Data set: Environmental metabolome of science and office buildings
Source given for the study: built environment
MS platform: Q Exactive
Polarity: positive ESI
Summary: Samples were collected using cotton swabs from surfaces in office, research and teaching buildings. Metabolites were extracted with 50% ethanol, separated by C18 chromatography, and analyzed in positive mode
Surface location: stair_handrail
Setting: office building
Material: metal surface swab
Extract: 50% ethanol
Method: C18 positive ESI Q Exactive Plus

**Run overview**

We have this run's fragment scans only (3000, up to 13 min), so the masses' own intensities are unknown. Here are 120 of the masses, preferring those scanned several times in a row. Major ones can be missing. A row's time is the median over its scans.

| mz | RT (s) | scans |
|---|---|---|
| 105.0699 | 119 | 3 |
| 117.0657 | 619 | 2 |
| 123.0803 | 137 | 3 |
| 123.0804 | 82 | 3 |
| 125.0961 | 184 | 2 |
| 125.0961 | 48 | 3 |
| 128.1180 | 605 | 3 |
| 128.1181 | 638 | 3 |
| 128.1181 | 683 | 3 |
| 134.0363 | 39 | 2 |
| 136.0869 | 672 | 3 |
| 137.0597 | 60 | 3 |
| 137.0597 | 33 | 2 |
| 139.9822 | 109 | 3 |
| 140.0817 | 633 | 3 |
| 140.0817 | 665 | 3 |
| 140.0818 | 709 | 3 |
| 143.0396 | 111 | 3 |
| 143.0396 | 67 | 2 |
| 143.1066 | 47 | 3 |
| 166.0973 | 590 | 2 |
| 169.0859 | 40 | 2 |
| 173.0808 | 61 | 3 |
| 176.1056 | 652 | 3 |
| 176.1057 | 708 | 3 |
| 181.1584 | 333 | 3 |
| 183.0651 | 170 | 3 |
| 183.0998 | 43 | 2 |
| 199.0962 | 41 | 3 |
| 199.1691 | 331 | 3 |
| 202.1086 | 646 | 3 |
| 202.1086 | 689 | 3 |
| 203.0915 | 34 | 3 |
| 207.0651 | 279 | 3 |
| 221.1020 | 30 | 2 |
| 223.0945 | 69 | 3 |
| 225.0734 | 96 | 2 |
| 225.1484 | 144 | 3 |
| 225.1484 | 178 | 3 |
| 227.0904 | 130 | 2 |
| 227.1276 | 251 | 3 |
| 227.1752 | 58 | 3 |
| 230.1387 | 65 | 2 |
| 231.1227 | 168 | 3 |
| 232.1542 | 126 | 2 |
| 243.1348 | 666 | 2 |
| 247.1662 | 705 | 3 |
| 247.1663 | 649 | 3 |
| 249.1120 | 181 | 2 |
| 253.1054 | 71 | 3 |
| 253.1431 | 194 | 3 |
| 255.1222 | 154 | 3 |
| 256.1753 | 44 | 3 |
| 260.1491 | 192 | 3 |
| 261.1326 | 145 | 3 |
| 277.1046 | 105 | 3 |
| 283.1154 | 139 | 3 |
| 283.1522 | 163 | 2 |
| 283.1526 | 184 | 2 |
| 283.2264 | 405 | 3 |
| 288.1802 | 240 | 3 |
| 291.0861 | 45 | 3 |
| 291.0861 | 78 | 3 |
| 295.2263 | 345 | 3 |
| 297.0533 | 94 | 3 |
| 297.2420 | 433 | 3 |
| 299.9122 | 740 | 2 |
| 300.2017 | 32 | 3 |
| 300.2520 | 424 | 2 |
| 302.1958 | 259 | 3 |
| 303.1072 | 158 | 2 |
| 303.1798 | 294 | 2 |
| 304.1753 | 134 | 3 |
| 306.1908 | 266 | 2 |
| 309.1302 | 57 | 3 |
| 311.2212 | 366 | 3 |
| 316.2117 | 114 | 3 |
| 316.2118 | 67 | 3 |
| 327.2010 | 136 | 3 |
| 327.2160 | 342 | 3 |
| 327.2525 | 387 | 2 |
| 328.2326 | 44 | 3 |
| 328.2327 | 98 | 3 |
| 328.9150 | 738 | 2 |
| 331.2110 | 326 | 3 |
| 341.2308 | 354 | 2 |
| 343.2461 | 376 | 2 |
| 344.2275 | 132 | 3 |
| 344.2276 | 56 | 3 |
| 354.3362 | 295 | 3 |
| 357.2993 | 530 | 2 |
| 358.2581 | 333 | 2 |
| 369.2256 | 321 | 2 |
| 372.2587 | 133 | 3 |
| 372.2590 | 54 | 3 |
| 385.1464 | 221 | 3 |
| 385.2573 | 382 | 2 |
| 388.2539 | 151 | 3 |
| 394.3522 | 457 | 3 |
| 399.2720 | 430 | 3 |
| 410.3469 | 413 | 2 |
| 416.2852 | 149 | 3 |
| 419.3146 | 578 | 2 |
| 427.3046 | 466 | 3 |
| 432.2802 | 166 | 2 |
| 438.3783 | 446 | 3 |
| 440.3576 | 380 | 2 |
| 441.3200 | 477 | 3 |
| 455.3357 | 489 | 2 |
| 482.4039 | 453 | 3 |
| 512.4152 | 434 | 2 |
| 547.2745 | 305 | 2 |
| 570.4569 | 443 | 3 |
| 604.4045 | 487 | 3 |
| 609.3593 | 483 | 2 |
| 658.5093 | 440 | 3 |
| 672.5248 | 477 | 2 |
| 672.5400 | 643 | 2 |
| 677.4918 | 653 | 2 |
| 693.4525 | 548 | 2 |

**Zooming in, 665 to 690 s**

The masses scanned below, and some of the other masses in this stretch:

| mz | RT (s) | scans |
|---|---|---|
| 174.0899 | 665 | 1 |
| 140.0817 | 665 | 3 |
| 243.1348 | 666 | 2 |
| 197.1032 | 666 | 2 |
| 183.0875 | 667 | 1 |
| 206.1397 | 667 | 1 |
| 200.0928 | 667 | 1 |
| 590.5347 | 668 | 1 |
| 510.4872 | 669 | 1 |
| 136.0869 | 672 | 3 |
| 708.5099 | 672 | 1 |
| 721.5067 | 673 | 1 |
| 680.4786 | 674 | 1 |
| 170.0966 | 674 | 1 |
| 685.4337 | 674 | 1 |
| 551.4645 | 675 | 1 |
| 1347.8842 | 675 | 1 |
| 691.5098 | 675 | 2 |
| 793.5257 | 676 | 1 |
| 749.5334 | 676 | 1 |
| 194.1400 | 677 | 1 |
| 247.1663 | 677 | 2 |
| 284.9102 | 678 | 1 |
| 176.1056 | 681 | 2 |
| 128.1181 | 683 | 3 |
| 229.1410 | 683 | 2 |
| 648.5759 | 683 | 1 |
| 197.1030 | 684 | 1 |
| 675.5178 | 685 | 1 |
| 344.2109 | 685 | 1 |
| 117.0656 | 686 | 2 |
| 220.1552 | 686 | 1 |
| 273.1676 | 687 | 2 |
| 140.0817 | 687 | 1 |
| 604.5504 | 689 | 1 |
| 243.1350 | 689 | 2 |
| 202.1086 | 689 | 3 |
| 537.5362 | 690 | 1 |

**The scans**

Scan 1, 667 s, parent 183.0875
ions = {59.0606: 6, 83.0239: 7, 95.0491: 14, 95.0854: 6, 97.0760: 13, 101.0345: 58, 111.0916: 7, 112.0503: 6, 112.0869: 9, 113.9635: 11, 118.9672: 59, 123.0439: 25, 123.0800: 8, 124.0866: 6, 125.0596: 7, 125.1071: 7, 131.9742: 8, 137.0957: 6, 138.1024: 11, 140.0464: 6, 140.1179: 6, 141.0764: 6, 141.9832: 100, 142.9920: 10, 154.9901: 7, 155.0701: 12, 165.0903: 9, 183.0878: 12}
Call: By mass alone: 155.0701 C8H11O3+, 141.0764 C5H9N4O+, 137.0957 C9H13O+, 125.0596 C7H9O2+, 124.0866 C6H10N3+, 123.0800 C8H11O+, 123.0439 C7H7O2+, 112.0869 C5H10N3+, 112.0503 C4H6N3O+, 111.0916 C6H11N2+, 101.0345 C3H5N2O2+, 97.0760 C5H9N2+, 83.0239 C3H3N2O+, 59.0606 C2H7N2+.

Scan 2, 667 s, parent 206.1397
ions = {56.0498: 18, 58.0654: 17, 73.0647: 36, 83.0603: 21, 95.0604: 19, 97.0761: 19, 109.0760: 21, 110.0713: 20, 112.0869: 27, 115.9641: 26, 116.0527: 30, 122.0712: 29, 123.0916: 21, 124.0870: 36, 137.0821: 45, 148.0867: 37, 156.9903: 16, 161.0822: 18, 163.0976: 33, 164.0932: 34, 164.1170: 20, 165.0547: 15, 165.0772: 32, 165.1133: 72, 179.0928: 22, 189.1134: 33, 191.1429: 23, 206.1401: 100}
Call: Best ion formula, uncertain: C10H16N5+. Estimated probability 0.88.
Assigned peaks: 206.1401 = C10H16N5+ (precursor); 189.1134 = C10H13N4+ loss of NH3; 165.1133 = C8H13N4+ loss of C2H3N; 164.0932 = C7H10N5+ loss of C3H6; 163.0976 = C8H11N4+ loss of C2H5N; 161.0822 = C8H9N4+ loss of C2H7N; 148.0867 = C8H10N3+ loss of C2H6N2; 137.0821 = C6H9N4+ loss of C4H7N; 124.0870 = C6H10N3+ loss of C4H6N2; 123.0916 = C7H11N2+ loss of C3H5N3; 122.0712 = C6H8N3+ loss of C4H8N2; 112.0869 = C5H10N3+ loss of C5H6N2; 110.0713 = C5H8N3+ loss of C5H8N2; 109.0760 = C6H9N2+ loss of C4H7N3; 97.0761 = C5H9N2+; 95.0604 = C5H7N2+; 83.0603 = C4H7N2+; 58.0654 = C3H8N+; 56.0498 = C3H6N+

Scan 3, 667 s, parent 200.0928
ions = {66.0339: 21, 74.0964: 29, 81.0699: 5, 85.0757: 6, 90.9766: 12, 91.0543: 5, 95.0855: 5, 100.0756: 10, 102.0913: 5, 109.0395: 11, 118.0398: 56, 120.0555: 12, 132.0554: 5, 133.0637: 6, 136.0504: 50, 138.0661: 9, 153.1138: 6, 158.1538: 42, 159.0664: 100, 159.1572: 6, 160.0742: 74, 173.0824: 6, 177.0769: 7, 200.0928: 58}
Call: Best ion formula, uncertain: C10H10N5+. Estimated probability 0.79.
Assigned peaks: 200.0928 = C10H10N5+ (precursor); 173.0824 = C9H9N4+ loss of HCN; 160.0742 = C8H8N4+•; 159.0664 = C8H7N4+ loss of C2H3N; 132.0554 = C7H6N3+ loss of C3H4N2; 120.0555 = C6H6N3+ loss of C4H4N2; 118.0398 = C6H4N3+ loss of C4H6N2; 91.0543 = C7H7+; 66.0339 = C4H4N+

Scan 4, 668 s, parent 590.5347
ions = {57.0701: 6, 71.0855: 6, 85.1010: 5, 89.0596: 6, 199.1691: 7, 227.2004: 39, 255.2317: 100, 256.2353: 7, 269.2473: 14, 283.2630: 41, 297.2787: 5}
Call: Best ion formula, uncertain: C34H72NO6+. Estimated probability 0.51.
Assigned peaks: 297.2787 = C19H37O2+; 283.2630 = C18H35O2+; 269.2473 = C17H33O2+; 255.2317 = C16H31O2+; 227.2004 = C14H27O2+; 199.1691 = C12H23O2+; 85.1010 = C6H13+; 71.0855 = C5H11+; 57.0701 = C4H9+

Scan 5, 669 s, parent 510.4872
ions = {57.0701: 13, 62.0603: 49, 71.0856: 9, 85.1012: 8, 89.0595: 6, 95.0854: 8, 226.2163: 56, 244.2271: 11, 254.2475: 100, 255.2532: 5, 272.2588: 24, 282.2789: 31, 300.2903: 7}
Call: Level 4: C32H64NO3+.
Assigned peaks: 300.2903 = C18H38NO2+; 282.2789 = C18H36NO+; 272.2588 = C16H34NO2+; 254.2475 = C16H32NO+; 244.2271 = C14H30NO2+; 226.2163 = C14H28NO+; 95.0854 = C7H11+; 85.1012 = C6H13+; 71.0856 = C5H11+; 62.0603 = C2H8NO+; 57.0701 = C4H9+

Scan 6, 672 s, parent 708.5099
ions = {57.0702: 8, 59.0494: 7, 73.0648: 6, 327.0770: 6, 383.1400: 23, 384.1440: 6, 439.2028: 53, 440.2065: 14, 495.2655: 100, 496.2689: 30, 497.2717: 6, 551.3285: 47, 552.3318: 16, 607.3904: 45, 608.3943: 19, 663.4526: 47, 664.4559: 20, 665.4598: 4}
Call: Neutral losses: C2H7N to 663.4526. By mass alone: 73.0648 C4H9O+, 59.0494 C3H7O+, 57.0702 C4H9+. Tentative formulas, best first: C46H66N3O3+ 0.09.

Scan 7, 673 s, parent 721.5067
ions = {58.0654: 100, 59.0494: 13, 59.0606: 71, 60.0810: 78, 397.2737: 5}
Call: Best ion formula, uncertain: C44H70N2O4P+. Another ion of the same compound would help confirm this. Estimated probability 0.59.
Assigned peaks: 60.0810 = C3H10N+; 59.0606 = C2H7N2+; 59.0494 = C3H7O+; 58.0654 = C3H8N+

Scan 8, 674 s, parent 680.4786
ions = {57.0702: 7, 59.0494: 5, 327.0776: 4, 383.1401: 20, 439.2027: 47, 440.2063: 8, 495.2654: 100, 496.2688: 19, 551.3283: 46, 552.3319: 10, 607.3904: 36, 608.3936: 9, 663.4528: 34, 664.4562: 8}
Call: [M+NH4]+ of C42H63O4P, probably Tris(2,4-di-tert-butylphenyl)phosphate, CC(C)(C)c1ccc(OP(=O)(Oc2ccc(C(C)(C)C)cc2C(C)(C)C)Oc2ccc(C(C)(C)C)cc2C(C)(C)C)c(C(C)(C)C)c1. Estimated probability 0.86. Class: Organic phosphoric acids and derivatives.
Assigned peaks: 663.4528 = C42H64O4P+ loss of NH3; 607.3904 = C38H56O4P+ loss of C4H11N; 551.3283 = C34H48O4P+; 495.2654 = C30H40O4P+; 439.2027 = C26H32O4P+; 383.1401 = C22H24O4P+; 327.0776 = C18H16O4P+; 59.0494 = C3H7O+; 57.0702 = C4H9+ (*C(C)(C)C)
Candidates for C42H63O4P [M+NH4]+, with the chance of each: Tris(2,4-di-tert-butylphenyl)phosphate, CC(C)(C)c1ccc(OP(=O)(Oc2ccc(C(C)(C)C)cc2C(C)(C)C)Oc2ccc(C(C)(C)C)cc2C(C)(C)C)c(C(C)(C)C)c1: 86%; none of these: 14%

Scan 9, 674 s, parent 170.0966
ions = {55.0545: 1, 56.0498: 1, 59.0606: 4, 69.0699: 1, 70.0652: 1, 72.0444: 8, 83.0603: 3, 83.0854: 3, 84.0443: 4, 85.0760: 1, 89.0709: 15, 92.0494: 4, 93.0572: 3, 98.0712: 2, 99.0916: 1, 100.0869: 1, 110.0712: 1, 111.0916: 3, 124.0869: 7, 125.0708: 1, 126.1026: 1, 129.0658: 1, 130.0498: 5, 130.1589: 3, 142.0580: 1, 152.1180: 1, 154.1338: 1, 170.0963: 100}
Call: Best ion formula, uncertain: C12H12N+.

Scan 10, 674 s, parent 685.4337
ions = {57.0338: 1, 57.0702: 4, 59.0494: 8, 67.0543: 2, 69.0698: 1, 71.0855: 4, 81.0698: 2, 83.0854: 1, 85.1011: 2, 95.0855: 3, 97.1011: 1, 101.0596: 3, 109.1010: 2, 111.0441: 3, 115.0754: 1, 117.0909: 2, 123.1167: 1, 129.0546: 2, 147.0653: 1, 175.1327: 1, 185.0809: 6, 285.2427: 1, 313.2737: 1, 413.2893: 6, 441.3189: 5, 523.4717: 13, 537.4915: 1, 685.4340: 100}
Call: Comes out with scan 8, and together they fit one molecule, C42H63O4P, as [M+NH4]+ there and [M+Na]+ here. That would make the ion C42H63NaO4P+.

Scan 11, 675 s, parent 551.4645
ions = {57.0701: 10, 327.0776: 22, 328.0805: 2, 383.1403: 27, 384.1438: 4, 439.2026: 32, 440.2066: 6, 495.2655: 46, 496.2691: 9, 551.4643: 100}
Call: Best ion formula, uncertain: C32H64NaO5+. Another ion of the same compound would help confirm this.

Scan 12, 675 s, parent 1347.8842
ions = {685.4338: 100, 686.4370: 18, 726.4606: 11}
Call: Elutes with scan 8, and the two masses fit one molecule, C42H63O4P, as [M+NH4]+ there and [2M+Na]+ here. The ion is then C84H126NaO8P2+.

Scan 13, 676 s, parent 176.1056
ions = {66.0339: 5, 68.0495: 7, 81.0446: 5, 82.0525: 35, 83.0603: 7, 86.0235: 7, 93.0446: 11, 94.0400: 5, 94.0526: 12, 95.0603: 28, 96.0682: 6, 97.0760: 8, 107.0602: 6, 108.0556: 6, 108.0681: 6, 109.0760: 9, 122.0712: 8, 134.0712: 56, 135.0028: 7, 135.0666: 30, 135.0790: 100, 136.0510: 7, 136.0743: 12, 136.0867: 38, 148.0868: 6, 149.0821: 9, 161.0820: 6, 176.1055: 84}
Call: By mass alone: 161.0820 C8H9N4+, 149.0821 C7H9N4+, 148.0868 C8H10N3+, 136.0867 C7H10N3+, 135.0666 C6H7N4+, 134.0712 C7H8N3+, 122.0712 C6H8N3+, 109.0760 C6H9N2+, 108.0556 C5H6N3+, 107.0602 C6H7N2+, 68.0495 C4H6N+, 66.0339 C4H4N+.

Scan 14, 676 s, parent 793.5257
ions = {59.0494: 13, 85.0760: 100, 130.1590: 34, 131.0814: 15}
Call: By mass alone: 131.0814 C5H11N2O2+, 130.1590 C8H20N+, 85.0760 C4H9N2+, 59.0494 C3H7O+.

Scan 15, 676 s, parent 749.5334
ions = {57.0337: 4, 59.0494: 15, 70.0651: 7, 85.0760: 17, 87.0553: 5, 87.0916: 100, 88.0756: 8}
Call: By mass alone: 88.0756 C4H10NO+, 87.0916 C4H11N2+, 85.0760 C4H9N2+, 70.0651 C4H8N+, 59.0494 C3H7O+.

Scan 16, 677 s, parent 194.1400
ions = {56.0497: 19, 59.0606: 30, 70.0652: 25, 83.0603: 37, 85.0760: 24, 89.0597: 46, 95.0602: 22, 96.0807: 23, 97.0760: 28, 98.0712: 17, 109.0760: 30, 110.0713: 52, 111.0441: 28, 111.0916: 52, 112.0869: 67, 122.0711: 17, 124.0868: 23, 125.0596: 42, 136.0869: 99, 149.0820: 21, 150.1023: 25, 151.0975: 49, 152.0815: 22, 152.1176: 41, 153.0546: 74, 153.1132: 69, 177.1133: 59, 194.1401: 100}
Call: Best ion formula, uncertain: C9H16N5+. Estimated probability 0.88.
Assigned peaks: 194.1401 = C9H16N5+ (precursor); 153.1132 = C7H13N4+ loss of C2H3N; 152.1176 = C8H14N3+ loss of CH2N2; 151.0975 = C7H11N4+ loss of C2H5N; 150.1023 = C8H12N3+ loss of CH4N2; 149.0820 = C7H9N4+ loss of C2H7N; 136.0869 = C7H10N3+ loss of C2H6N2; 124.0868 = C6H10N3+ loss of C3H6N2; 122.0711 = C6H8N3+ loss of C3H8N2; 112.0869 = C5H10N3+ loss of C4H6N2; 111.0916 = C6H11N2+ loss of C3H5N3; 110.0713 = C5H8N3+ loss of C4H8N2; 109.0760 = C6H9N2+ loss of C3H7N3; 98.0712 = C4H8N3+ loss of C5H8N2; 97.0760 = C5H9N2+ loss of C4H7N3; 96.0807 = C6H10N+ loss of C3H6N4; 95.0602 = C5H7N2+ loss of C4H9N3; 85.0760 = C4H9N2+; 83.0603 = C4H7N2+; 70.0652 = C4H8N+; 59.0606 = C2H7N2+; 56.0497 = C3H6N+

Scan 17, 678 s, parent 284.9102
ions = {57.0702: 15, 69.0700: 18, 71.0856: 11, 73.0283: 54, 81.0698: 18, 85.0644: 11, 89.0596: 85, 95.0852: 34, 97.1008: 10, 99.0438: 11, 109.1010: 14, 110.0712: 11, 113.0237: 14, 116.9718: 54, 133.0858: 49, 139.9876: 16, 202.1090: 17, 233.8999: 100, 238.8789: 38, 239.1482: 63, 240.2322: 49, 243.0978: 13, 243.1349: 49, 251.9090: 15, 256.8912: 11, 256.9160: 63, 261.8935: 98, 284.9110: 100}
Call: Likely inorganic or metal-containing ion. Estimated probability 0.80.

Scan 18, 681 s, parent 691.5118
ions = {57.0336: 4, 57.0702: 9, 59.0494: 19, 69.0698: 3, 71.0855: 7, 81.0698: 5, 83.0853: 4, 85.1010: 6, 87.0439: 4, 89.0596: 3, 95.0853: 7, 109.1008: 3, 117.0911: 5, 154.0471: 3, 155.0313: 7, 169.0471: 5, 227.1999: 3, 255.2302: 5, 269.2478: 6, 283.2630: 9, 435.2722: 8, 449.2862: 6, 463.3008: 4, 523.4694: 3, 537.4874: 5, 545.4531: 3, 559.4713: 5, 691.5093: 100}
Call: Neutral losses: C5H8O4 to 559.4713, C6H10O4 to 545.4531. By mass alone: 117.0911 C6H13O2+, 109.1008 C8H13+, 95.0853 C7H11+, 89.0596 C4H9O2+, 87.0439 C4H7O2+, 85.1010 C6H13+, 83.0853 C6H11+, 81.0698 C6H9+, 71.0855 C5H11+, 69.0698 C5H9+, 59.0494 C3H7O+, 57.0702 C4H9+, 57.0336 C3H5O+. Tentative formulas, best first: C39H72NaO8+ 0.15.

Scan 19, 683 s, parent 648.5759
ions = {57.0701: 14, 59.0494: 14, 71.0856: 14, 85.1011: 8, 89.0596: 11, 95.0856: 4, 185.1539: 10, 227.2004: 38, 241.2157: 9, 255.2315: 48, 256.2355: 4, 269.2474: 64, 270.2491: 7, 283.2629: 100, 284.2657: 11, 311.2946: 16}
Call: Tentative formulas, best first: C37H78NO7+ 0.68. If right, neutral C37H74O7, [M+NH4]+. If C37H78NO7+: fragments: 311.2946 C20H39O2+, 283.2629 C18H35O2+, 269.2474 C17H33O2+, 255.2315 C16H31O2+, 241.2157 C15H29O2+, 227.2004 C14H27O2+, 185.1539 C11H21O2+, 95.0856 C7H11+, 85.1011 C6H13+, 71.0856 C5H11+, 59.0494 C3H7O+, 57.0701 C4H9+.

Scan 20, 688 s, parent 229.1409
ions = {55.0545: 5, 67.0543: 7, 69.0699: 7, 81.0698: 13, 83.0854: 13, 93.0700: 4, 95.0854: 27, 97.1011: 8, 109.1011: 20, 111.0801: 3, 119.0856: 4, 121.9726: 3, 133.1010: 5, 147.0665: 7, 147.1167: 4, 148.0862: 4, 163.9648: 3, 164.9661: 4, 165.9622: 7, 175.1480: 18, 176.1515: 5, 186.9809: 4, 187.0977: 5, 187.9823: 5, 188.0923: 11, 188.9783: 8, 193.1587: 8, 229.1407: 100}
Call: By mass alone: 148.0862 C8H10N3+.

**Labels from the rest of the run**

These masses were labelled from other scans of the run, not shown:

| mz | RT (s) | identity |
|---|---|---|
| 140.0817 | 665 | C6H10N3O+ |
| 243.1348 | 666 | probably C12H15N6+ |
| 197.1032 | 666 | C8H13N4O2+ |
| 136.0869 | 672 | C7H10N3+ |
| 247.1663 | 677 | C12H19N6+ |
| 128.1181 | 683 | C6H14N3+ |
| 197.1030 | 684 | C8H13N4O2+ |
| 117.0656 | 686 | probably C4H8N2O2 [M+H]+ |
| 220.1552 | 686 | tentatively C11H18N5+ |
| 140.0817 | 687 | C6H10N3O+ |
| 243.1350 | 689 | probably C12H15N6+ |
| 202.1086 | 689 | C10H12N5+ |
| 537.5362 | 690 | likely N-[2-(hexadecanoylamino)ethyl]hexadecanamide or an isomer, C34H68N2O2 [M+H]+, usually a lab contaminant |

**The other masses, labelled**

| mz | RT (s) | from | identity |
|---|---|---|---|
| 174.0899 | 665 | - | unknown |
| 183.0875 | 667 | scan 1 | unknown |
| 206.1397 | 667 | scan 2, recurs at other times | tentatively C10H16N5+ (perhaps background, or a peak's tail) |
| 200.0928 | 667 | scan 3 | tentatively C10H10N5+ |
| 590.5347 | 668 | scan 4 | tentatively C34H72NO6+ |
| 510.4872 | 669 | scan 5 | C32H64NO3+ |
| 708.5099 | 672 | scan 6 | unknown |
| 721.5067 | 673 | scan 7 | tentatively C44H70N2O4P+ |
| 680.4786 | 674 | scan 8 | likely Tris(2,4-di-tert-butylphenyl)phosphate, C42H63O4P [M+NH4]+, usually a lab contaminant |
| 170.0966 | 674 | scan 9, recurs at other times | tentatively C12H12N+ (perhaps background, or a peak's tail) |
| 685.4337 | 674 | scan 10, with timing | probably [M+Na]+ of the molecule that gives 680.4786 (likely Tris(2,4-di-tert-butylphenyl)phosphate), usually a lab contaminant |
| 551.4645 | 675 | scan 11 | tentatively C32H64NaO5+ |
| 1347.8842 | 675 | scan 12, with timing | probably [2M+Na]+ of the molecule that gives 680.4786 (likely Tris(2,4-di-tert-butylphenyl)phosphate), usually a lab contaminant |
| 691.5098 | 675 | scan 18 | unknown |
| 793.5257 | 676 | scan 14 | unknown |
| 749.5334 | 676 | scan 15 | unknown |
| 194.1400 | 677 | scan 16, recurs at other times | tentatively C9H16N5+ (perhaps background, or a peak's tail) |
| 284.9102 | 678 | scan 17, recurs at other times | probably an inorganic or metal-containing ion (perhaps background, or a peak's tail) |
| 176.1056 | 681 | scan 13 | unknown |
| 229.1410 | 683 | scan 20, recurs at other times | unknown (perhaps background, or a peak's tail) |
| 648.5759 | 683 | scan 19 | unknown |
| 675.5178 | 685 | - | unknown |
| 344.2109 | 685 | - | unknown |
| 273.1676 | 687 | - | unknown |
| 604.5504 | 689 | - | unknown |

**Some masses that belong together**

- At 674 s, 3 masses probably come from one molecule, likely Tris(2,4-di-tert-butylphenyl)phosphate (C42H63O4P), usually a lab contaminant: 680.4786 [M+NH4]+, 685.4337 [M+Na]+ and 1347.8842 [2M+Na]+.